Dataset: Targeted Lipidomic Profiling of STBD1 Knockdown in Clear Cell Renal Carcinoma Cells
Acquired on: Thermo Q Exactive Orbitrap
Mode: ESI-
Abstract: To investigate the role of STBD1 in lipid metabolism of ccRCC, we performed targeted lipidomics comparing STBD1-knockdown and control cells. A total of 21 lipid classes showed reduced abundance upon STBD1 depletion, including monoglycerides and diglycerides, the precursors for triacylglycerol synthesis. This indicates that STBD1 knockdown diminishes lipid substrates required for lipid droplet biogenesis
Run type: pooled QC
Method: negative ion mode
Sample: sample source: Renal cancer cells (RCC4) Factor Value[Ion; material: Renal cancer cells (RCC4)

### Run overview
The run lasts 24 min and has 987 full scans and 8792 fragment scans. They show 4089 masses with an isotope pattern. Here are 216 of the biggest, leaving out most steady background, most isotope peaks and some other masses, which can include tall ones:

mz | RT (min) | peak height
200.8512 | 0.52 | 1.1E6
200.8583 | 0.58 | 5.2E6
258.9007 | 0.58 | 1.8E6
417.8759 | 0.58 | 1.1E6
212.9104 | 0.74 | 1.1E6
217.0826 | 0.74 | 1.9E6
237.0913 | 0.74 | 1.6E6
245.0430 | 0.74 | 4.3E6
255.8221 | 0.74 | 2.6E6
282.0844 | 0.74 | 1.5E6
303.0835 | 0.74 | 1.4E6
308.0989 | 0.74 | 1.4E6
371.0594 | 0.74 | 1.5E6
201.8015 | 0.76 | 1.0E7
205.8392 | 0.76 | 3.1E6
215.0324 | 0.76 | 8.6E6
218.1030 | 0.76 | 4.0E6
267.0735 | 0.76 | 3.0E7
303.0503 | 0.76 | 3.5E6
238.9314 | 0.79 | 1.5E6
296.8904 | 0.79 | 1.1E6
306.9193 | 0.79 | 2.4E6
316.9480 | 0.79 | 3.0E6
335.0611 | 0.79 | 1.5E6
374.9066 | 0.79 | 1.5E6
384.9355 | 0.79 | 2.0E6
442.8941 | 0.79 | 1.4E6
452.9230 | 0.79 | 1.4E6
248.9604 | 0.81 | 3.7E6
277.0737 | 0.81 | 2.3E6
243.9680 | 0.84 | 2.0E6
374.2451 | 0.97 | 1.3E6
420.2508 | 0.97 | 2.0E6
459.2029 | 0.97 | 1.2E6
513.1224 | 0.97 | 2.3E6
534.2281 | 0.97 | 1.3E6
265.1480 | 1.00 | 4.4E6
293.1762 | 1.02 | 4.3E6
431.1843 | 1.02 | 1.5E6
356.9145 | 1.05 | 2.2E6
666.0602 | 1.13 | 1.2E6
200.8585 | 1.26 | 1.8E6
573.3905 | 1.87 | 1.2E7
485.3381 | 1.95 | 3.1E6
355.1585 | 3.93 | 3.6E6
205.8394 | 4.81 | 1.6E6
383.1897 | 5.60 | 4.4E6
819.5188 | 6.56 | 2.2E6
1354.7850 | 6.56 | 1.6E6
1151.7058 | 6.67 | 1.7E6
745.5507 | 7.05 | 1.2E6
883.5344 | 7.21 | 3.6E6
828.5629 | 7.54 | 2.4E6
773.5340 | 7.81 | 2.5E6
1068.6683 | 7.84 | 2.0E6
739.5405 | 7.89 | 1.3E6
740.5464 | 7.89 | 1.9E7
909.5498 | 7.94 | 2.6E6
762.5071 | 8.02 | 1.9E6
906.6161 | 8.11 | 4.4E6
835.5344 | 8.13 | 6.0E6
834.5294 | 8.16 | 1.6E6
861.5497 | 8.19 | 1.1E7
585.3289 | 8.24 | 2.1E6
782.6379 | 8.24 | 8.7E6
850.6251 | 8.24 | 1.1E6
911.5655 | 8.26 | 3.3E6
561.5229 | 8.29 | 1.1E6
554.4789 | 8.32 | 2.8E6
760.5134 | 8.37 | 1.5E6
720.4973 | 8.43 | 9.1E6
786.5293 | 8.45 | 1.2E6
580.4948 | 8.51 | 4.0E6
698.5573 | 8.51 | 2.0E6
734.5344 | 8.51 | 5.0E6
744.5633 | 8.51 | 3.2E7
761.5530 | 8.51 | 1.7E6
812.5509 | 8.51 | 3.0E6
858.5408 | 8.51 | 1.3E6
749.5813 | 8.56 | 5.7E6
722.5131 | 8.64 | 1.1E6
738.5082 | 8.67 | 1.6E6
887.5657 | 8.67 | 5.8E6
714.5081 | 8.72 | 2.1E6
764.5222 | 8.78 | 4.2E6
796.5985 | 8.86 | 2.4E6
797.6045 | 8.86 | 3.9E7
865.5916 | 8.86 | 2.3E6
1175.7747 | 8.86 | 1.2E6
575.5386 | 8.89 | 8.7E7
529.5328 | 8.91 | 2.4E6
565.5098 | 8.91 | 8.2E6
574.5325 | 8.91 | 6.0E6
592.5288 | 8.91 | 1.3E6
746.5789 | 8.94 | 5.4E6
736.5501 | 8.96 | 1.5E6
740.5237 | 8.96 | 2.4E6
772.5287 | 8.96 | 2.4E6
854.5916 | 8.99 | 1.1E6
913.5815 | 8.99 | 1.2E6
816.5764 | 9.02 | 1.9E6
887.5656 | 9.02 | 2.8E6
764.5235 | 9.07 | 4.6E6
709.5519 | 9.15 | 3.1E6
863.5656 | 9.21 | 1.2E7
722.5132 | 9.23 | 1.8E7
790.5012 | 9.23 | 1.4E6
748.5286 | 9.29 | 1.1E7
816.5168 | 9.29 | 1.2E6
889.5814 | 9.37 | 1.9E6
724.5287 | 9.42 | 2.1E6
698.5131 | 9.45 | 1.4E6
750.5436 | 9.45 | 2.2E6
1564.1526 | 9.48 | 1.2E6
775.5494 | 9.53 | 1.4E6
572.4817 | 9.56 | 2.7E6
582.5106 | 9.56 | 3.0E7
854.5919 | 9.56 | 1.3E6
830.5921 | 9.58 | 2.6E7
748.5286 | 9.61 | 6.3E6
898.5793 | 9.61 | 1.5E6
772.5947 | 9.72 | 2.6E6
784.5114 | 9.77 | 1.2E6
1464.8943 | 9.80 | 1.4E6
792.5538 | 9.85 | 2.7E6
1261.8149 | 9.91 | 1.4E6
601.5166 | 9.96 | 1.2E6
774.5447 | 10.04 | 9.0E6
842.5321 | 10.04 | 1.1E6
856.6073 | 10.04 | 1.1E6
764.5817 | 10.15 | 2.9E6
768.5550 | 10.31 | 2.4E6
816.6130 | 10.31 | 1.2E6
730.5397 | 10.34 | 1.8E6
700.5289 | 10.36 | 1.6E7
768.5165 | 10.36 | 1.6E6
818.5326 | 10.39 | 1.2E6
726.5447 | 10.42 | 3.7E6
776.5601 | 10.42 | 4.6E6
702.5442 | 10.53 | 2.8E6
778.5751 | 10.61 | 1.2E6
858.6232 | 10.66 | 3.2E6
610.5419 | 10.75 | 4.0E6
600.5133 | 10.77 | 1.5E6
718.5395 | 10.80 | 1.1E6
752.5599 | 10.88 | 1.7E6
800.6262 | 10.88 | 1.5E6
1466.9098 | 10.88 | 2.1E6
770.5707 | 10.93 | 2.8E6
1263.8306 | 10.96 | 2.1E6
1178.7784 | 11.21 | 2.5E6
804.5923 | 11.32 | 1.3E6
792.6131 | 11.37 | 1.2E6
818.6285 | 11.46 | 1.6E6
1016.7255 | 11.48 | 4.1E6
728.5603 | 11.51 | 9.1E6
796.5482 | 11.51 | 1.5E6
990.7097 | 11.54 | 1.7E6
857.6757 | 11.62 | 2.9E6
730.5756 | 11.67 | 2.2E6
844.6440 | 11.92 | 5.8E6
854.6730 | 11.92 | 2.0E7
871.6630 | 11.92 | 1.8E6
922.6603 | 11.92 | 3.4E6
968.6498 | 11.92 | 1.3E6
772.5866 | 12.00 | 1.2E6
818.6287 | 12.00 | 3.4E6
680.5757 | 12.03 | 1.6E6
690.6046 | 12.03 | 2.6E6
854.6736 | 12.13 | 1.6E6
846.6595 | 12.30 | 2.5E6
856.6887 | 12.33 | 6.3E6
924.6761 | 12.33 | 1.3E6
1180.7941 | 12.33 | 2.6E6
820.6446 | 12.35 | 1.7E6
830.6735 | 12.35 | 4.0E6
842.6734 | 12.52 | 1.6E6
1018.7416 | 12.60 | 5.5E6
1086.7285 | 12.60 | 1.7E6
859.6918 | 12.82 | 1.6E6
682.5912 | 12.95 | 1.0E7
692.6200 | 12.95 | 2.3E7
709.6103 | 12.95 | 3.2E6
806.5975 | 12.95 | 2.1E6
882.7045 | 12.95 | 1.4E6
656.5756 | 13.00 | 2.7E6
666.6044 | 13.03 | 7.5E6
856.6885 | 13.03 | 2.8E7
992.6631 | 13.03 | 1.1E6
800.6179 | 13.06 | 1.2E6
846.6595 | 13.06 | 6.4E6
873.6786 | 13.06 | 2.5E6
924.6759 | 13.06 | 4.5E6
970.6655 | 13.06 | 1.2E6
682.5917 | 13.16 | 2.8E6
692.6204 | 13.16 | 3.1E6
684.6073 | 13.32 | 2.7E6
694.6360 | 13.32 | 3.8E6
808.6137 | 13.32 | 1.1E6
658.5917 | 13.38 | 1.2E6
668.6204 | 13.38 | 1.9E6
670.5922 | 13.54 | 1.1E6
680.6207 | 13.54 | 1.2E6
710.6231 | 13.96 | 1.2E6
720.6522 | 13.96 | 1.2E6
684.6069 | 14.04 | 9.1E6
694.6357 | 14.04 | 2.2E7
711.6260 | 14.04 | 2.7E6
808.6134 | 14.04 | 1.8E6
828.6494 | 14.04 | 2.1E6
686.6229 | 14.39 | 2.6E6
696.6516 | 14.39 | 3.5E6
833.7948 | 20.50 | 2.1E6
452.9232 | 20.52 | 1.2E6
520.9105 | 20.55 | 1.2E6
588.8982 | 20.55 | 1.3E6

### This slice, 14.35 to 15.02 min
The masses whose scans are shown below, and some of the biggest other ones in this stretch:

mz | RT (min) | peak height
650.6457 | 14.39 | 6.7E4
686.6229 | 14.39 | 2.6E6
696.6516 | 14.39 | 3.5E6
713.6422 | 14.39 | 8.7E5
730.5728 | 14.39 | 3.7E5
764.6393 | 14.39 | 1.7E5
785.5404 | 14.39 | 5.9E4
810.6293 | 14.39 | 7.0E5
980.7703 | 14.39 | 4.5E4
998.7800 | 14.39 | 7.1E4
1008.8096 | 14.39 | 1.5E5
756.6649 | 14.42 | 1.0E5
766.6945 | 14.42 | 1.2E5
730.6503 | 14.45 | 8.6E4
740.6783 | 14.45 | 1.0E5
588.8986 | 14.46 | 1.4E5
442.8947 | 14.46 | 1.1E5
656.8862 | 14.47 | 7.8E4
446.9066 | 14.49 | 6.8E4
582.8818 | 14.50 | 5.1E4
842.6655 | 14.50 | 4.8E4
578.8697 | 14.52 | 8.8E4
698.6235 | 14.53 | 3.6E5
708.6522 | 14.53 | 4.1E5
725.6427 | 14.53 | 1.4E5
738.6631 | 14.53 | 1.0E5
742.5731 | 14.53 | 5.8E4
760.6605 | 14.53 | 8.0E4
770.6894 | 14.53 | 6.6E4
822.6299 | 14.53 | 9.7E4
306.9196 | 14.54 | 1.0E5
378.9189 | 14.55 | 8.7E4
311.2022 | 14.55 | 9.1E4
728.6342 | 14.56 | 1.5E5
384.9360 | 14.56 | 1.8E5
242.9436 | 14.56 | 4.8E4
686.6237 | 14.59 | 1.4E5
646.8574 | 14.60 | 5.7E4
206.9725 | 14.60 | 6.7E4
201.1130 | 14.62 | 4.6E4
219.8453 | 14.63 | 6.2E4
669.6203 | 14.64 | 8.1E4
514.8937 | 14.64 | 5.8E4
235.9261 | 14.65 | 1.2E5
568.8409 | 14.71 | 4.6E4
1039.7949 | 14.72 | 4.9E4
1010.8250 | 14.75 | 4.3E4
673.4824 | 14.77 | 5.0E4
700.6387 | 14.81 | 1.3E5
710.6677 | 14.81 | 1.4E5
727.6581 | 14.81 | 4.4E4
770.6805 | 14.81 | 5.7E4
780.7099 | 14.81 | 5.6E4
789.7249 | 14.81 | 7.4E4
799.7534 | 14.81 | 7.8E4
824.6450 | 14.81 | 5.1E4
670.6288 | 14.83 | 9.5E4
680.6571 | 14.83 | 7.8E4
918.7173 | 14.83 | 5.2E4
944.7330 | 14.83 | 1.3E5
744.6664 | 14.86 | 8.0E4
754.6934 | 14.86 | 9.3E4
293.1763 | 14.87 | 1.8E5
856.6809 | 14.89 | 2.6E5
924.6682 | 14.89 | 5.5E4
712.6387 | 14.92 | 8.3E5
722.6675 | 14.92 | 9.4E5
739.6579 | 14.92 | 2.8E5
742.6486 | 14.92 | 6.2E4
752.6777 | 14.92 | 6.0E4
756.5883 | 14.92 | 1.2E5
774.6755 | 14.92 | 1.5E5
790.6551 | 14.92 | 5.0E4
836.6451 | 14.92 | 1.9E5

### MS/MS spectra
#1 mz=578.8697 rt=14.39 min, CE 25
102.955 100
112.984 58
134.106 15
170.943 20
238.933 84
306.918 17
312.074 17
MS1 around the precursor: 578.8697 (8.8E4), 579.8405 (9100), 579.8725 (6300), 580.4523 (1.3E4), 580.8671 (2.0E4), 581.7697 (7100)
Reads as inorganic or metal-containing ion.

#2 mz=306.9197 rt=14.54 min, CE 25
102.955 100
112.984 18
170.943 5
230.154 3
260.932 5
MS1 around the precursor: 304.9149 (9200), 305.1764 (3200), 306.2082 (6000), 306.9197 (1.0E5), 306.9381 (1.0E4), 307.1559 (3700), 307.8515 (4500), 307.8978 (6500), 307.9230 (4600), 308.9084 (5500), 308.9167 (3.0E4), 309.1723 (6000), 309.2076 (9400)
Reads as inorganic or metal-containing ion.

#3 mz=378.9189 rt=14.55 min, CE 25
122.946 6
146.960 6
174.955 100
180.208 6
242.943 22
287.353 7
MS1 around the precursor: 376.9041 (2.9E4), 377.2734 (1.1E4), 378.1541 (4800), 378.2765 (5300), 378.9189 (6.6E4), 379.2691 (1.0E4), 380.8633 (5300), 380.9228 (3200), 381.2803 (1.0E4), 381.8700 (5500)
Reads as inorganic or metal-containing ion.

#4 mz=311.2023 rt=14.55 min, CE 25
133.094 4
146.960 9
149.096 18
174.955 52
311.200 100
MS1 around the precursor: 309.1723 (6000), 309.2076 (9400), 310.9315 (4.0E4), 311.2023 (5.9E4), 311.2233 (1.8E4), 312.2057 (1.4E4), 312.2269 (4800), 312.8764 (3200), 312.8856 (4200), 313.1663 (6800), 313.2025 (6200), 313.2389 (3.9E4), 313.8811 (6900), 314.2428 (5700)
Best ion formula, uncertain: C21H27O2-.

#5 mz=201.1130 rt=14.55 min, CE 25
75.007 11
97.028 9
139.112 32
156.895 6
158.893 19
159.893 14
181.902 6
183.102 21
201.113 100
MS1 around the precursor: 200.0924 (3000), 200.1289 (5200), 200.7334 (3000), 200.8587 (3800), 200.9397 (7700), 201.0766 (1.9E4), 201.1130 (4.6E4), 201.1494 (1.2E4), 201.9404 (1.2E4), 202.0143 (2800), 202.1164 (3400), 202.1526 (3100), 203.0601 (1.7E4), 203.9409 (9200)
Best ion formula, uncertain: C10H17O4-. A better scan would help confirm this.

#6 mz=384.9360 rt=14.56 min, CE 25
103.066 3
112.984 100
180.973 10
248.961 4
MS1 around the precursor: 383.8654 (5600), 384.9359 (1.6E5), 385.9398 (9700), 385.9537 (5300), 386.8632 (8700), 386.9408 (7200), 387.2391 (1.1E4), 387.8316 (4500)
Probably not a sample metabolite as such: salt cluster ion, C6O6F9Na2-.

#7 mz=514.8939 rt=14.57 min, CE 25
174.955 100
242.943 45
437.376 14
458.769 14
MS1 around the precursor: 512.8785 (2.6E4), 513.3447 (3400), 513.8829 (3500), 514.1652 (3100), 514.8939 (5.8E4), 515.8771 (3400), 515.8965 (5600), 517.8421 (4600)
Reads as inorganic or metal-containing ion.

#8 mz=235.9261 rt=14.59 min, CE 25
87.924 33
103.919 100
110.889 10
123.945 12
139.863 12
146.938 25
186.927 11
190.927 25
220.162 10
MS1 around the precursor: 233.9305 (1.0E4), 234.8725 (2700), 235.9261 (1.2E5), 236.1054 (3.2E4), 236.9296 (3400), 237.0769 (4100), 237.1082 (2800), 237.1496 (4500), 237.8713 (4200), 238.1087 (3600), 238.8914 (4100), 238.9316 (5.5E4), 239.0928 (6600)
Reads as inorganic or metal-containing ion.

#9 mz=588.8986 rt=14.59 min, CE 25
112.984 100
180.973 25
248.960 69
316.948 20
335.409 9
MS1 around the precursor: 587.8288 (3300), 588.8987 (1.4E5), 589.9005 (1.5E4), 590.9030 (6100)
Reads as inorganic or metal-containing ion.

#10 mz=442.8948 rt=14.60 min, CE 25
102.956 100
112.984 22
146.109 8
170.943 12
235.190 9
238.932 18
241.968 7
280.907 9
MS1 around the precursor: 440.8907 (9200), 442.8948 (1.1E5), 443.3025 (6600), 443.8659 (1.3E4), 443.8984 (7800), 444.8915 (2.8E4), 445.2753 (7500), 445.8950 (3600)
Reads as inorganic or metal-containing ion.

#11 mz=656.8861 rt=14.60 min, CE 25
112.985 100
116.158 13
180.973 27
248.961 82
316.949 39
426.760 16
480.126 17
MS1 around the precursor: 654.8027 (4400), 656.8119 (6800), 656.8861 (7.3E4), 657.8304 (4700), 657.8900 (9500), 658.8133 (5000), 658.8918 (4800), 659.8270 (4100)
Reads as inorganic or metal-containing ion.

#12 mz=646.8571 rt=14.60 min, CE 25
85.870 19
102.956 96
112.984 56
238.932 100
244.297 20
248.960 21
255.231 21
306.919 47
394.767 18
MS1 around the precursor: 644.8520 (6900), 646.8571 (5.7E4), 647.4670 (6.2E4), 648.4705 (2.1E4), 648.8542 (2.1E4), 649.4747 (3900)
Reads as inorganic or metal-containing ion.

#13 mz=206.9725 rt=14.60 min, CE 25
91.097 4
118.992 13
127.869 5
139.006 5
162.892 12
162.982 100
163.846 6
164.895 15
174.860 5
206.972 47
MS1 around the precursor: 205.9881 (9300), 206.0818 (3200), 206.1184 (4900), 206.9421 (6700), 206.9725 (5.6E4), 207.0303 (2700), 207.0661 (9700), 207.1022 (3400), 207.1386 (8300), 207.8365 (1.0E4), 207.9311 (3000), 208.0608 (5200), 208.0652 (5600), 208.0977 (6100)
Reads as inorganic or metal-containing ion.

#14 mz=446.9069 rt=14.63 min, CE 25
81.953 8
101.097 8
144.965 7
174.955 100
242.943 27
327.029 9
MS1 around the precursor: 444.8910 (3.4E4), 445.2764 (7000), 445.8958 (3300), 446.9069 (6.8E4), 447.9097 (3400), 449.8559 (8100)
Reads as inorganic or metal-containing ion.

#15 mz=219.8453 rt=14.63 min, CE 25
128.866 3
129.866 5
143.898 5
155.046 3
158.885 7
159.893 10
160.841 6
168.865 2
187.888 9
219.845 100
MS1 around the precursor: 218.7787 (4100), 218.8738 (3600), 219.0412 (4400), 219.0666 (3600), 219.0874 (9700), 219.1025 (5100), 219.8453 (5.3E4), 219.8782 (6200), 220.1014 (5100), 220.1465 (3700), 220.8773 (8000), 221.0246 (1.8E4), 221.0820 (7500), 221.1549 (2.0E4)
Reads as inorganic or metal-containing ion.

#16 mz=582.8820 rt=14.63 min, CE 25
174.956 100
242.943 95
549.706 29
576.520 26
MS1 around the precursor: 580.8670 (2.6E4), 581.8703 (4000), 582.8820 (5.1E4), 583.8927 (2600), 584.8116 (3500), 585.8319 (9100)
Reads as inorganic or metal-containing ion.

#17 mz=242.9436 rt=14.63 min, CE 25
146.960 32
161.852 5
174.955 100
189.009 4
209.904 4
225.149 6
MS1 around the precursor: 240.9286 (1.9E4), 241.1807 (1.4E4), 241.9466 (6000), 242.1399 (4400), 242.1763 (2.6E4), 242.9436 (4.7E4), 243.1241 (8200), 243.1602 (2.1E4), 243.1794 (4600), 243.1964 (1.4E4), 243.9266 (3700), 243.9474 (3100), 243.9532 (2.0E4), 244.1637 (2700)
Reads as inorganic or metal-containing ion. A better scan would help confirm this. The spectrum may be mixed.

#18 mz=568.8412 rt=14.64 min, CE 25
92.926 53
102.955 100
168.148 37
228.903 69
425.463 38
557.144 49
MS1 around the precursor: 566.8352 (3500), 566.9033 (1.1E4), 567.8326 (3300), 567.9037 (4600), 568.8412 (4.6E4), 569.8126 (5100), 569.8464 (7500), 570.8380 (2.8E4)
Reads as inorganic or metal-containing ion.

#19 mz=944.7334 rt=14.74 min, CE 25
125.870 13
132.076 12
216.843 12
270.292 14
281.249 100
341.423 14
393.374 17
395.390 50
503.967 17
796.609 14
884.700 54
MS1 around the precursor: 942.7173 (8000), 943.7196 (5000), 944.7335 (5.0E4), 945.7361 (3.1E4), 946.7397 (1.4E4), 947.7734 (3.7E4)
C53H103NO10P-; most likely C52H102NO8P as [M+HCOO]-. No structure assigned. Likely class: Glycerophospholipids.
Peak formulas, by exact mass: m/z 281.249 C18H33O2-; m/z 393.374 C26H49O2-; m/z 395.390 C26H51O2-; m/z 796.609 C42H87NO10P-

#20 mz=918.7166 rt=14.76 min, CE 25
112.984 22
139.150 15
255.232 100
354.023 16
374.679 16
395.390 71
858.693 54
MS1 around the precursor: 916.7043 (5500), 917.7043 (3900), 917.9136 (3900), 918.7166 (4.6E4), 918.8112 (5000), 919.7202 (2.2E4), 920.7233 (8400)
The fragments point to phosphatidylcholine: PC 16:0_26:0, C50H100NO8P, [M+HCOO]-.
Peak formulas, by exact mass: m/z 255.232 C16H31O2-; m/z 395.390 C26H51O2-

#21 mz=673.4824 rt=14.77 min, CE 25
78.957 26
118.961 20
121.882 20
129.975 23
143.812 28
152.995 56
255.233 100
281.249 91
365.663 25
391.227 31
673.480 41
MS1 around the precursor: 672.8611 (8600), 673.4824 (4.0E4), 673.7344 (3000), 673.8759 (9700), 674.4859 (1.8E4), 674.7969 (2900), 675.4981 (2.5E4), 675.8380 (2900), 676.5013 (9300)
PA 16:0_18:1, C37H71O8P, [M-H]-; phosphatidic acid by its class-specific fragments.
Peak formulas, by exact mass: m/z 255.233 C16H31O2-; m/z 281.249 C18H33O2-; m/z 673.480 C37H70O8P- precursor

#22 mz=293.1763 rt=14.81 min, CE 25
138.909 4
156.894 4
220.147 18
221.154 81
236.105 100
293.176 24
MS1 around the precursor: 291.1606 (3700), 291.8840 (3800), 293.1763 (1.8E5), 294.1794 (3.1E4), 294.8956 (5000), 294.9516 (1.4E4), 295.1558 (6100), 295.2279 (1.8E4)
C17H25O4-; most likely C17H26O4 as [M-H]-. No structure assigned.
Peak formulas, by exact mass: m/z 220.147 C14H20O2-•; m/z 221.154 C14H21O2-; m/z 236.105 C13H16O4-•; m/z 293.176 C17H25O4- precursor
Candidates for C17H26O4 [M-H]-, with the chance of each: CC(C)(C)C1=CC(O)(CCC(=O)O)C=C(C(C)(C)C)C1=O (0.37); CCOC(=O)C1=CC(O)(C(C)(C)C)C(=O)C(C(C)(C)C)=C1 (0.04); (3,5-ditert-butyl-4-hydroxyphenyl) 3-hydroxypropanoate, CC(C)(C)c1cc(OC(=O)CCO)cc(C(C)(C)C)c1O (0.04); something else (0.55)

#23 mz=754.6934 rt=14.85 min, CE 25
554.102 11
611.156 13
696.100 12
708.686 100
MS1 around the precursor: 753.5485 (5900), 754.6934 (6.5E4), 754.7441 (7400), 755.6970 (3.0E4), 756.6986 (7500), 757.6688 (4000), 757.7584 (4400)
Composition C46H92NO6-; not identified further. Likely class: Sphingolipids.
Peak formulas, by exact mass: m/z 708.686 C45H90NO4-

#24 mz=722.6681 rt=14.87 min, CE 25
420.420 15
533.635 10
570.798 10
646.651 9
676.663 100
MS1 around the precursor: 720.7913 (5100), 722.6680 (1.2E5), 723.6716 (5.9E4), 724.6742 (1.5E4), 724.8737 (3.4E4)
Composition C45H88NO5-; not identified further. Likely class: Sphingolipids.
Peak formulas, by exact mass: m/z 420.420 C28H54NO-; m/z 646.651 C43H84NO2-; m/z 676.663 C44H86NO3-

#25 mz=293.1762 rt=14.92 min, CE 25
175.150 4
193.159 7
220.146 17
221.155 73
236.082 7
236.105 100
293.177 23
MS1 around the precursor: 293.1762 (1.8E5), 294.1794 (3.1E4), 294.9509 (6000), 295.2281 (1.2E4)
Composition C17H25O4-; not identified further.
Peak formulas, by exact mass: m/z 193.159 C13H21O-; m/z 220.146 C14H20O2-•; m/z 221.155 C14H21O2-; m/z 236.105 C13H16O4-•; m/z 293.177 C17H25O4- precursor

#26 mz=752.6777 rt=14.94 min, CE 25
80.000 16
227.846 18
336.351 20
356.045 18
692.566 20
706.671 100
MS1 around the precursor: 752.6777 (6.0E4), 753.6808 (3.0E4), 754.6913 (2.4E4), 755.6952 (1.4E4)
Composition C46H90NO6-; not identified further. Likely class: Sphingolipids.
Peak formulas, by exact mass: m/z 706.671 C45H88NO4-

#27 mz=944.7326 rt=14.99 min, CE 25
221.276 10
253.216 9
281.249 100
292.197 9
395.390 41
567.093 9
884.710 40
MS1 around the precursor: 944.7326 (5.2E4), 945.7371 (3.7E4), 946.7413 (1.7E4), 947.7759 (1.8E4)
phosphatidylcholine; PC 18:1_26:0; C52H102NO8P; [M+HCOO]-. Chain lengths come from the fragments; sn-positions and double-bond positions are open.
Peak formulas, by exact mass: m/z 281.249 C18H33O2-; m/z 395.390 C26H51O2-; m/z 884.710 C51H99NO8P-

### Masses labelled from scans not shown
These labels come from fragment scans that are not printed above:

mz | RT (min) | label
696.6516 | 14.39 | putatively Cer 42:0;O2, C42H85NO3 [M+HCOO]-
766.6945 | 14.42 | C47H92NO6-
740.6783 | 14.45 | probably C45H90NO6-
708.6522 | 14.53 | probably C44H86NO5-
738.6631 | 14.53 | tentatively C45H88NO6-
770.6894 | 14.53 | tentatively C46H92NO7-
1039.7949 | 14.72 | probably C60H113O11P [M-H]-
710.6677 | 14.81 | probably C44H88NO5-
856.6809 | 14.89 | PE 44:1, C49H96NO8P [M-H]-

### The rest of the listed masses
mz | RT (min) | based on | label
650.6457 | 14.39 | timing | probably [M-H]- of the molecule that gives 696.6516 (putatively Cer 42:0;O2)
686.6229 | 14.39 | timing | probably [M+Cl]- of the molecule that gives 696.6516 (putatively Cer 42:0;O2)
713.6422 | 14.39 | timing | probably [M+NO3]- of the molecule that gives 696.6516 (putatively Cer 42:0;O2)
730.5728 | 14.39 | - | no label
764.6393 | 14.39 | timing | probably [M+HCOO+HCOONa]- of the molecule that gives 696.6516 (putatively Cer 42:0;O2)
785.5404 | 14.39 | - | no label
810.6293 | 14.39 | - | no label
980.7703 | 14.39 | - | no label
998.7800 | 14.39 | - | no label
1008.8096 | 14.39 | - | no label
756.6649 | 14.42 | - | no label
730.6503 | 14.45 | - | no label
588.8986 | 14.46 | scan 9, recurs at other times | probably an inorganic or metal-containing ion (perhaps background, or a peak's tail)
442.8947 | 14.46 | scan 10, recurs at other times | probably an inorganic or metal-containing ion (perhaps background, or a peak's tail)
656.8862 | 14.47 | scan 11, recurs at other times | probably an inorganic or metal-containing ion (perhaps background, or a peak's tail)
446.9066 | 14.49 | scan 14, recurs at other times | probably an inorganic or metal-containing ion (perhaps background, or a peak's tail)
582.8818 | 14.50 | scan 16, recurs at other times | probably an inorganic or metal-containing ion (perhaps background, or a peak's tail)
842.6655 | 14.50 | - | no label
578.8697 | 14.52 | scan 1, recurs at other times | probably an inorganic or metal-containing ion (perhaps background, or a peak's tail)
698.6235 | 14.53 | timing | probably [M+Cl]- of the molecule that gives 708.6522 (C43H85NO3)
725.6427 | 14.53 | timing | probably [M+NO3]- of the molecule that gives 708.6522 (C43H85NO3)
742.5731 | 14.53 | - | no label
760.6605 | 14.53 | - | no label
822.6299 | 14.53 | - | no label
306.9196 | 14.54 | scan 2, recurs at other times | probably an inorganic or metal-containing ion (perhaps background, or a peak's tail)
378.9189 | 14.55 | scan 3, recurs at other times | probably an inorganic or metal-containing ion (perhaps background, or a peak's tail)
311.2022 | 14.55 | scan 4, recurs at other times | tentatively C21H27O2- (perhaps background, or a peak's tail)
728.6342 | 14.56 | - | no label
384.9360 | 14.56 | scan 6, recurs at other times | probably a salt cluster ion (perhaps background, or a peak's tail)
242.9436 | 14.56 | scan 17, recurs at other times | probably an inorganic or metal-containing ion (perhaps background, or a peak's tail)
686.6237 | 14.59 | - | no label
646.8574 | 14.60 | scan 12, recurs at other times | probably an inorganic or metal-containing ion (perhaps background, or a peak's tail)
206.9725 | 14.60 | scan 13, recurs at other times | probably an inorganic or metal-containing ion (perhaps background, or a peak's tail)
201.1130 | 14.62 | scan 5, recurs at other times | tentatively C10H17O4- (perhaps background, or a peak's tail)
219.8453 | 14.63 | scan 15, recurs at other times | probably an inorganic or metal-containing ion (perhaps background, or a peak's tail)
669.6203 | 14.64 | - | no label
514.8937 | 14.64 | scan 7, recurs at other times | probably an inorganic or metal-containing ion (perhaps background, or a peak's tail)
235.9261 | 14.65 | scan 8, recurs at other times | probably an inorganic or metal-containing ion (perhaps background, or a peak's tail)
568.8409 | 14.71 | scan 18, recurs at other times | probably an inorganic or metal-containing ion (perhaps background, or a peak's tail)
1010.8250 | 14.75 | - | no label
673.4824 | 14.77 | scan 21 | PA 16:0_18:1, C37H71O8P [M-H]-
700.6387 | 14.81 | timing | probably [M+Cl]- of the molecule that gives 710.6677 (C43H87NO3)
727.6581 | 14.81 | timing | probably [M+NO3]- of the molecule that gives 710.6677 (C43H87NO3)
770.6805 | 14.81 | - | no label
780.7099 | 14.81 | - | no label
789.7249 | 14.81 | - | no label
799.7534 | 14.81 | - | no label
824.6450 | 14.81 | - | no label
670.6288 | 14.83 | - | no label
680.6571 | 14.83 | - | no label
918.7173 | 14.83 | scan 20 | PC 16:0_26:0, C50H100NO8P [M+HCOO]-
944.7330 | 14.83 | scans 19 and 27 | PC 18:1_26:0, C52H102NO8P [M+HCOO]-
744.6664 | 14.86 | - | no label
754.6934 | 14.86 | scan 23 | C46H92NO6-
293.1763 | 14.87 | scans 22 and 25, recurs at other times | probably C17H26O4 [M-H]- (perhaps background, or a peak's tail)
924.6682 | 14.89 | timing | probably [M-H+HCOONa]- of the molecule that gives 856.6809 (PE 44:1)
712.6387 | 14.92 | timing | probably [M+Cl]- of the molecule that gives 722.6675 (C44H87NO3)
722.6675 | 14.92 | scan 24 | C45H88NO5-, which with 712.6387, 739.6579 and 790.6551 fits [M+HCOO]- of C44H87NO3
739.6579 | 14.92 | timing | probably [M+NO3]- of the molecule that gives 722.6675 (C44H87NO3)
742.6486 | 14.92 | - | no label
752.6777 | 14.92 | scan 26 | C46H90NO6-
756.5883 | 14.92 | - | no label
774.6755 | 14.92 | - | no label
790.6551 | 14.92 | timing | probably [M+HCOO+HCOONa]- of the molecule that gives 722.6675 (C44H87NO3)
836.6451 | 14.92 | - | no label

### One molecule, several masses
- At 14.39 min, 5 masses probably come from one molecule, putatively Cer 42:0;O2 (C42H85NO3): 696.6516 [M+HCOO]-, 650.6457 [M-H]-, 686.6229 [M+Cl]-, 713.6422 [M+NO3]- and 764.6393 [M+HCOO+HCOONa]-.
- At 14.53 min, 3 masses probably come from one molecule, C43H85NO3: 708.6522 [M+HCOO]-, 698.6235 [M+Cl]- and 725.6427 [M+NO3]-.
- At 14.81 min, 3 masses probably come from one molecule, C43H87NO3: 710.6677 [M+HCOO]-, 700.6387 [M+Cl]- and 727.6581 [M+NO3]-.
- At 14.89 min, 2 masses probably come from one molecule, PE 44:1 (C49H96NO8P): 856.6809 [M-H]- and 924.6682 [M-H+HCOONa]-.
- At 14.92 min, 4 masses probably come from one molecule, C44H87NO3: 722.6675 [M+HCOO]-, 712.6387 [M+Cl]-, 739.6579 [M+NO3]- and 790.6551 [M+HCOO+HCOONa]-.